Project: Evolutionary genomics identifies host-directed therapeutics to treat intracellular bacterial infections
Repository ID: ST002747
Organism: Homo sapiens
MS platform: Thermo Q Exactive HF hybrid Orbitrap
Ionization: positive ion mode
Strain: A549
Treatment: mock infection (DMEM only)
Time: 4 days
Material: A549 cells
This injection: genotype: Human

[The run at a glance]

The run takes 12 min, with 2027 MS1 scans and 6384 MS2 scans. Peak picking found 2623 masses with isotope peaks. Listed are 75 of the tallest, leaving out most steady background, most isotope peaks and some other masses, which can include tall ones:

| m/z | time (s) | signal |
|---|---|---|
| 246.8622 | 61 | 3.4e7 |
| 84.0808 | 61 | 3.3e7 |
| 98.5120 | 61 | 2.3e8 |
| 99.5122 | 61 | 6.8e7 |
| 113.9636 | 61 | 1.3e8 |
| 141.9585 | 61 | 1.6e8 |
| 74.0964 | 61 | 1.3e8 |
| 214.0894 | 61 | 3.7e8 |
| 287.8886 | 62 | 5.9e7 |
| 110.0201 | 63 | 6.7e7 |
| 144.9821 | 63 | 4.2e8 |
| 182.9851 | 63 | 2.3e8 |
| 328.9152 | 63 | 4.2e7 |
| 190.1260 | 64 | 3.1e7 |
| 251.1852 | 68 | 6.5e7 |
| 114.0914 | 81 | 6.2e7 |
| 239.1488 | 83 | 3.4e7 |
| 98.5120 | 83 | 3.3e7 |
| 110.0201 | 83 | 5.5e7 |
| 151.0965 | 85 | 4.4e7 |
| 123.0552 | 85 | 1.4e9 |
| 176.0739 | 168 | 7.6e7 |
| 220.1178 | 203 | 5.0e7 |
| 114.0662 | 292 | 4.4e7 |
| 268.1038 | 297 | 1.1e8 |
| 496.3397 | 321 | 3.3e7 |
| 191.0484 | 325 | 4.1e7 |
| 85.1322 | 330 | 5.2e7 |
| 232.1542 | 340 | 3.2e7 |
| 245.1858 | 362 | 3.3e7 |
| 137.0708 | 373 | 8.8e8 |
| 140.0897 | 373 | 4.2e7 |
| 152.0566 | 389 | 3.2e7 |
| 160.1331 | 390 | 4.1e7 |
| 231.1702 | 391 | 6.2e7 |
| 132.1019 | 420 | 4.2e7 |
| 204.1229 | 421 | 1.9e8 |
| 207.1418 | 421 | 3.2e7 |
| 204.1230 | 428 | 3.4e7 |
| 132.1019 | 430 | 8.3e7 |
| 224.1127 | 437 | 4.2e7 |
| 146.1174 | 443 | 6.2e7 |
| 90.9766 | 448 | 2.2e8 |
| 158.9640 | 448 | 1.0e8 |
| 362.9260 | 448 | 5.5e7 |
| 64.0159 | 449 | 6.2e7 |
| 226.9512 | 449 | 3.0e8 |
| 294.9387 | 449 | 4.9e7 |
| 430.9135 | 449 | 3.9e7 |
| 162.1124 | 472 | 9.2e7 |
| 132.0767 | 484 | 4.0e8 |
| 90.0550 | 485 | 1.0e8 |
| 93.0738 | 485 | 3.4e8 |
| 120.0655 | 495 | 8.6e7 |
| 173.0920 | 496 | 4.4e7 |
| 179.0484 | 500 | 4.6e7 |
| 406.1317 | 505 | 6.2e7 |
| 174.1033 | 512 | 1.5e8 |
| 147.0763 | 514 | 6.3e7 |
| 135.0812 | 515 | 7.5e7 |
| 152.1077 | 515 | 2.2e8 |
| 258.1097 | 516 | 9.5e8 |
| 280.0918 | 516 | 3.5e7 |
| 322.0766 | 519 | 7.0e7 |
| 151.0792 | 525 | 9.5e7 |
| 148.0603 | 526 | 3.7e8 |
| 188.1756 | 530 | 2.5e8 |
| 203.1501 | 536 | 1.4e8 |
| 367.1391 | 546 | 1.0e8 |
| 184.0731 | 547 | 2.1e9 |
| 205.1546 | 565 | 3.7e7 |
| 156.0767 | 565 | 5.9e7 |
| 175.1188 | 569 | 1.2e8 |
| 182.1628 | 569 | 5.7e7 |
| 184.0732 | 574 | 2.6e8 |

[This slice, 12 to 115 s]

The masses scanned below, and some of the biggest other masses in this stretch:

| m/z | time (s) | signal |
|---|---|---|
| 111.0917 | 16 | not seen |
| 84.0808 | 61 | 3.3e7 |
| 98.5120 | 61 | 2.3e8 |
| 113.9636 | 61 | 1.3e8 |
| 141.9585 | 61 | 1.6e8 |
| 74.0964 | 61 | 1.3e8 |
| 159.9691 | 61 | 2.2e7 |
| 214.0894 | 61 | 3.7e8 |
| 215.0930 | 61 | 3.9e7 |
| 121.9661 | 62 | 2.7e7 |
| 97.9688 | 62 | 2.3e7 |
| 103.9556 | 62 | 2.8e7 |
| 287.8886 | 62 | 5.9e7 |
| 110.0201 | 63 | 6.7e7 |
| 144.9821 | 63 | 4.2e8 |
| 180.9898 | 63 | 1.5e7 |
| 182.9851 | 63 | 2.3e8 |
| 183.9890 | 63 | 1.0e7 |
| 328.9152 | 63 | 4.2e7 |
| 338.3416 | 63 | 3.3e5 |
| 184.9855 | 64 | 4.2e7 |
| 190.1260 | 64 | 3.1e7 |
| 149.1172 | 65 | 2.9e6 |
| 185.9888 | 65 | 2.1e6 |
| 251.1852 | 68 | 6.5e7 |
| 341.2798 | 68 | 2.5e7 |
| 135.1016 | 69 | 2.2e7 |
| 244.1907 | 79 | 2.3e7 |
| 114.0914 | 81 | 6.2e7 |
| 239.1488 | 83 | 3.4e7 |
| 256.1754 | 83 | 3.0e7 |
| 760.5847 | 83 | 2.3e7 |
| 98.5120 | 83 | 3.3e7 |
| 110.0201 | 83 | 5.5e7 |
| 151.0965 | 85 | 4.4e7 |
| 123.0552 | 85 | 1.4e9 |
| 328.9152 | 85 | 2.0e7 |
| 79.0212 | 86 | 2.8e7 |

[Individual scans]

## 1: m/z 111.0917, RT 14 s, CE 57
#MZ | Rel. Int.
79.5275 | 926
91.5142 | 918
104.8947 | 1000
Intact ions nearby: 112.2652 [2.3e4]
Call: Tentative composition C6H11N2+. This scan alone may not settle the call. Much of the strong signal is not assigned to this ion.

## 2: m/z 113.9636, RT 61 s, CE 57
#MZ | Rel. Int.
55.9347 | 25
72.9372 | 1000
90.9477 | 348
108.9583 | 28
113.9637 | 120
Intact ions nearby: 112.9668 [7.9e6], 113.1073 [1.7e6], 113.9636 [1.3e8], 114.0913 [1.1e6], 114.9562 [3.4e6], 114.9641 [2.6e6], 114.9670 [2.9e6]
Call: Reads as inorganic or metal-containing ion. (p = 0.80)

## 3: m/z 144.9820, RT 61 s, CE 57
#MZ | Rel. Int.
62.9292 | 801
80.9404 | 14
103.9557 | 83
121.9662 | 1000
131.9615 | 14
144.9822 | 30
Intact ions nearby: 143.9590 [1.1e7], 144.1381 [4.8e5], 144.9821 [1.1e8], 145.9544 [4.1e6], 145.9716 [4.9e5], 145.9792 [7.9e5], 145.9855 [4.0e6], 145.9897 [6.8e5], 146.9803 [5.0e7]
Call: Reads as inorganic or metal-containing ion. (p = 0.80)

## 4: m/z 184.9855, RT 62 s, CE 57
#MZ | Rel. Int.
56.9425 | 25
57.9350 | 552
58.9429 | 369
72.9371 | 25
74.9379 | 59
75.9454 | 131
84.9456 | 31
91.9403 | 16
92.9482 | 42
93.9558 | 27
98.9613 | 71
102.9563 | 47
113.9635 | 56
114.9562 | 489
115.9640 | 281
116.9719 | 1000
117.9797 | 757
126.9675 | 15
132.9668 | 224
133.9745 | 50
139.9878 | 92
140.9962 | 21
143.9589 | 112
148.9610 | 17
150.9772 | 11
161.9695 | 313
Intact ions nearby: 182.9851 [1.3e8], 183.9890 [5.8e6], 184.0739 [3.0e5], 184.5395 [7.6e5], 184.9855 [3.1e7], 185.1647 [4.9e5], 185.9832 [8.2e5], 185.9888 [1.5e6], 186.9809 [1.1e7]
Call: Reads as inorganic or metal-containing ion. (p = 0.80)

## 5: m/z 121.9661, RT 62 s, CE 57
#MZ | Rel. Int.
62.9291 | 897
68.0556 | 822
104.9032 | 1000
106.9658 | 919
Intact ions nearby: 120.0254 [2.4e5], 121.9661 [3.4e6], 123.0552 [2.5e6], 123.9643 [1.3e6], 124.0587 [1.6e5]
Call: Reads as inorganic or metal-containing ion. (p = 0.65)

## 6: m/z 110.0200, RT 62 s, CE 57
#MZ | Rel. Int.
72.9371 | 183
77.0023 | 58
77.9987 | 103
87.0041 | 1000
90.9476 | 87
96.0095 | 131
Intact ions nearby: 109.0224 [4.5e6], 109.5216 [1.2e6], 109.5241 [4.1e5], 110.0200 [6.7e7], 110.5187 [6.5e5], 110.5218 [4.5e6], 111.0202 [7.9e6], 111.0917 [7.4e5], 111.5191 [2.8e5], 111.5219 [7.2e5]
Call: Reads as inorganic or metal-containing ion. (p = 0.92)

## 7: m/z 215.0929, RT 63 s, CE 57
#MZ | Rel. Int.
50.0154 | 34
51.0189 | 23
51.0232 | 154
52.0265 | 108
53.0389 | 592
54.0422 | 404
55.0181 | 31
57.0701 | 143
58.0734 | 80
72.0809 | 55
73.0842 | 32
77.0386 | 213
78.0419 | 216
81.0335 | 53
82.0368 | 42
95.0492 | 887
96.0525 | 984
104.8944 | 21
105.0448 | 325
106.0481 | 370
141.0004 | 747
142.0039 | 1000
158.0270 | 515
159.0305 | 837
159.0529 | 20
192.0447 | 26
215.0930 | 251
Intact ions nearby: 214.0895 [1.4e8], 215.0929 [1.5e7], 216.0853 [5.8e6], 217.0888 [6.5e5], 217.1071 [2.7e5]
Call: Mass differences fit C4H8 to 159.0305. Small ions: 105.0448 C6H5N2+, 95.0492 C6H7O+, 81.0335 C5H5O+, 77.0386 C6H5+, 72.0809 C4H10N+, 57.0701 C4H9+, 53.0389 C4H5+, 51.0232 C4H3+. Formula: undetermined. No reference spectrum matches.

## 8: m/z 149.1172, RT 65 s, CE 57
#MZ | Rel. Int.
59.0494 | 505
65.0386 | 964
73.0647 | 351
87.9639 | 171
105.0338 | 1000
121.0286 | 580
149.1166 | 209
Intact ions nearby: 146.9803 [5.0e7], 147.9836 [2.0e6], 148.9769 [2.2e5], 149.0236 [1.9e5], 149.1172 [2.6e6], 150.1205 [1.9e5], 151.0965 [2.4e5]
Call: Tentative composition C7H17O3+. (p = 0.67).
Peaks: 149.1166 C7H17O3+ (precursor); 73.0647 C4H9O+ (loss of C3H8O2); 65.0386 C5H5+; 59.0494 C3H7O+ (loss of C4H10O2)

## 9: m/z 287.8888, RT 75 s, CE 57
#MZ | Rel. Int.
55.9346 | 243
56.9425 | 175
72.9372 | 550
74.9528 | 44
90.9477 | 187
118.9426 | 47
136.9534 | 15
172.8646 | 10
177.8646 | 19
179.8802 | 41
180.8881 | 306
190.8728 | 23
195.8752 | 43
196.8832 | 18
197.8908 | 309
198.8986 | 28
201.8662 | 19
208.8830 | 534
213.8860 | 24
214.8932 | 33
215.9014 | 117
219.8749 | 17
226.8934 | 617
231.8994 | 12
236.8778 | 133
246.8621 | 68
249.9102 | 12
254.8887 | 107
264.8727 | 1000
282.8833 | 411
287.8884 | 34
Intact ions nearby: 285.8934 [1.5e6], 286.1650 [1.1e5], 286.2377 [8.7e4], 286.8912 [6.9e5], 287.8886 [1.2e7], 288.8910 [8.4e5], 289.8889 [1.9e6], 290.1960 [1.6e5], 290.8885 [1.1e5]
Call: Reads as inorganic or metal-containing ion. (p = 0.80)

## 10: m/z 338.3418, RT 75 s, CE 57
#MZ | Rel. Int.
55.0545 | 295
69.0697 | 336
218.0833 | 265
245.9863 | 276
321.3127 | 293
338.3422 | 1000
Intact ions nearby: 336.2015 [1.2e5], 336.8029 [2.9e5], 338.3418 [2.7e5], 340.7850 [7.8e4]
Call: Ion formula C22H44NO+; adduct and structure open.

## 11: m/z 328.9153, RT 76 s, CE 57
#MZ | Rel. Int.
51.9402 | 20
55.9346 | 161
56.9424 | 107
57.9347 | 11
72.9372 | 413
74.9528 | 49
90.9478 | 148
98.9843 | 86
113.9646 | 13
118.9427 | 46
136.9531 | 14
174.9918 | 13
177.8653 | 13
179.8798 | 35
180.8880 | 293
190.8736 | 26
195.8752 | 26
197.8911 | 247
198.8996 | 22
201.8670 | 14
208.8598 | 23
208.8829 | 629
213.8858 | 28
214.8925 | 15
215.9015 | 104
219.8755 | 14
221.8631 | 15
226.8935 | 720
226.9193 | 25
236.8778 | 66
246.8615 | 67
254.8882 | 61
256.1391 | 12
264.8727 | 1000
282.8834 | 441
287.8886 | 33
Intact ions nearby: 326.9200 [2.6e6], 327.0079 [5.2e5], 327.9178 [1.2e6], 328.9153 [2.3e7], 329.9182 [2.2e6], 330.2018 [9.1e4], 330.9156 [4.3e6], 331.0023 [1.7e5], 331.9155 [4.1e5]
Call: Reads as inorganic or metal-containing ion. (p = 0.80)

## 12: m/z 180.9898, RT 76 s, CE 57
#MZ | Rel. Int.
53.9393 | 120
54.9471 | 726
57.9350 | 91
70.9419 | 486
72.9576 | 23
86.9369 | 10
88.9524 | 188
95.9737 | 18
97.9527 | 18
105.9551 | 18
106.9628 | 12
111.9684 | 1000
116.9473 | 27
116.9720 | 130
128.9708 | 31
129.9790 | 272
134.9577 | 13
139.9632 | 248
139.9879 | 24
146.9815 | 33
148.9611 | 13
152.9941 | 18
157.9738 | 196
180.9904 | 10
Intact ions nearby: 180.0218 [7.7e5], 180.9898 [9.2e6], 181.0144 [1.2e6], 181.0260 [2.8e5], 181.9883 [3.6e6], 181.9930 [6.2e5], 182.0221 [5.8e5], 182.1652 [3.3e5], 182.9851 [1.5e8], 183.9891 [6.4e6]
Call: Reads as inorganic or metal-containing ion. (p = 0.80)

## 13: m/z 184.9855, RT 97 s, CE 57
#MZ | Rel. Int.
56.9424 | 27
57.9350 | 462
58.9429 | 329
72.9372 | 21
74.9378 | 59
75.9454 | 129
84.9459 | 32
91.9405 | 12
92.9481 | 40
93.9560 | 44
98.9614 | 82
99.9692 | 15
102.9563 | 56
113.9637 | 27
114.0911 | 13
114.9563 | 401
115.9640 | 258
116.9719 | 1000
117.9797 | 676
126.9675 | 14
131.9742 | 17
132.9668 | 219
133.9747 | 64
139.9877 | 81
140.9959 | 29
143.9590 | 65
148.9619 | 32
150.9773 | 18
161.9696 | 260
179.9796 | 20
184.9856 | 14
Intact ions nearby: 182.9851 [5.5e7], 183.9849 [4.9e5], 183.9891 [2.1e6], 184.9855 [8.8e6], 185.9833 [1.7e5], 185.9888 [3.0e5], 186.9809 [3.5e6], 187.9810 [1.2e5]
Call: Reads as inorganic or metal-containing ion. (p = 0.80)

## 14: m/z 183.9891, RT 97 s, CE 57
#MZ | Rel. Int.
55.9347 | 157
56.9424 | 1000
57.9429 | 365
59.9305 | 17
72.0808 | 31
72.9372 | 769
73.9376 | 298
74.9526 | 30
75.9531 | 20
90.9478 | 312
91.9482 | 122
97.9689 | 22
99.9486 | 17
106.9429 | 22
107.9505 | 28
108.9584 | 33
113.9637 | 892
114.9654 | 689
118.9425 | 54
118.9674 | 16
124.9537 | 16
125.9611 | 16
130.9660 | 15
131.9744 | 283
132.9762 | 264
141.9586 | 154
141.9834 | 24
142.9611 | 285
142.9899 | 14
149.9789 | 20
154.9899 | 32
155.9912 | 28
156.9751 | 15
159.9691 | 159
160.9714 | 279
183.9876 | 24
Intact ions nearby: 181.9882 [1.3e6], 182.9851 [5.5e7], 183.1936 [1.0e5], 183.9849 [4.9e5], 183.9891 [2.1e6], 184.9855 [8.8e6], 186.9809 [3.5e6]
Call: Reads as inorganic or metal-containing ion. (p = 0.80)

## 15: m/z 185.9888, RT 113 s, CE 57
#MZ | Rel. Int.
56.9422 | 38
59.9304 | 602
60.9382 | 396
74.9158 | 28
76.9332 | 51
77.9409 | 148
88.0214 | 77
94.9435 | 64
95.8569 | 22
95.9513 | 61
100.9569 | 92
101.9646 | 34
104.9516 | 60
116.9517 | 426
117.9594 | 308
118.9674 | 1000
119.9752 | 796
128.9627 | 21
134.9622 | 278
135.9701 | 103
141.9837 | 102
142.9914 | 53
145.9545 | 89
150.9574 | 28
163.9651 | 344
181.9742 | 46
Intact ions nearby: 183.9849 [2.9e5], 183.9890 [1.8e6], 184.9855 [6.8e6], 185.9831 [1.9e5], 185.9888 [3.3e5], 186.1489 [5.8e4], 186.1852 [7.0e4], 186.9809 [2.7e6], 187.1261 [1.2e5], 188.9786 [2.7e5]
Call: Reads as inorganic or metal-containing ion. (p = 0.80)

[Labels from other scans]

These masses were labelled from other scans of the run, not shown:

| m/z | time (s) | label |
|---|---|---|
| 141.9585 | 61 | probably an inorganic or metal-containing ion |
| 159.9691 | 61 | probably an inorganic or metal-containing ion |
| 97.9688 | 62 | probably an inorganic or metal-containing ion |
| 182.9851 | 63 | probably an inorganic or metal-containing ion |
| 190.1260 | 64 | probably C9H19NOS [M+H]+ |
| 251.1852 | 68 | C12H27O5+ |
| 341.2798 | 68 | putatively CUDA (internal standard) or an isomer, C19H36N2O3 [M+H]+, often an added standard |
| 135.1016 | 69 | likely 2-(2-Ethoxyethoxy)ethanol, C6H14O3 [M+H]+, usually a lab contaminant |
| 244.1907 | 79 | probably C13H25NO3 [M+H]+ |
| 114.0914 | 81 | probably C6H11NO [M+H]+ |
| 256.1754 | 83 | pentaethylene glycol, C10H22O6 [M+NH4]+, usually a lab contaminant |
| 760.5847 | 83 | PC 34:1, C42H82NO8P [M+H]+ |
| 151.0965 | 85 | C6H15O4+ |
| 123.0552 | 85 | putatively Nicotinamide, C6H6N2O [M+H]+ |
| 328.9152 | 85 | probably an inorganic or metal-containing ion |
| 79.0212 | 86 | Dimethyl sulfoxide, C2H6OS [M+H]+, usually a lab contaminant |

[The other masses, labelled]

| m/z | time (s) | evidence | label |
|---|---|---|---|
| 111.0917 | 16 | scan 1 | tentatively C6H11N2+ (the spectrum may be mixed) (not in the survey scan, so doubtful) |
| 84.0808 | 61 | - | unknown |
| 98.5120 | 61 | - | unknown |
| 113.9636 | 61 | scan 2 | probably an inorganic or metal-containing ion |
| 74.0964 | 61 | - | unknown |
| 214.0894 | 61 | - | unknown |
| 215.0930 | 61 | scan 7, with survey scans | probably an isotope peak of 214.0894 |
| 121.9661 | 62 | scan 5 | probably an inorganic or metal-containing ion |
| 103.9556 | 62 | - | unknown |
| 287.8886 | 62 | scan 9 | probably an inorganic or metal-containing ion |
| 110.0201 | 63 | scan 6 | probably an inorganic or metal-containing ion |
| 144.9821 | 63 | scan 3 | probably an inorganic or metal-containing ion |
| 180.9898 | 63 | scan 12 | probably an inorganic or metal-containing ion |
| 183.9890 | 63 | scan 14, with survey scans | probably an isotope peak of 182.9851 |
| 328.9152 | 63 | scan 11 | probably an inorganic or metal-containing ion |
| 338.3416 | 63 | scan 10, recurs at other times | probably C22H44NO+ (perhaps background, or a peak's tail) |
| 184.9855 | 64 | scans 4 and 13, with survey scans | probably an isotope peak of 182.9851 |
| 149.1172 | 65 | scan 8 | tentatively C7H17O3+ |
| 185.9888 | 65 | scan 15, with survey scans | probably an isotope peak of 182.9851 |
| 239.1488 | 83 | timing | probably [M+H]+ of the molecule that gives 256.1754 (pentaethylene glycol), usually a lab contaminant |
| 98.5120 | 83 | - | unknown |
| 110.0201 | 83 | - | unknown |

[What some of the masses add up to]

- At 83 s, 2 masses probably come from one molecule, pentaethylene glycol (C10H22O6), usually a lab contaminant: 256.1754 [M+NH4]+ and 239.1488 [M+H]+.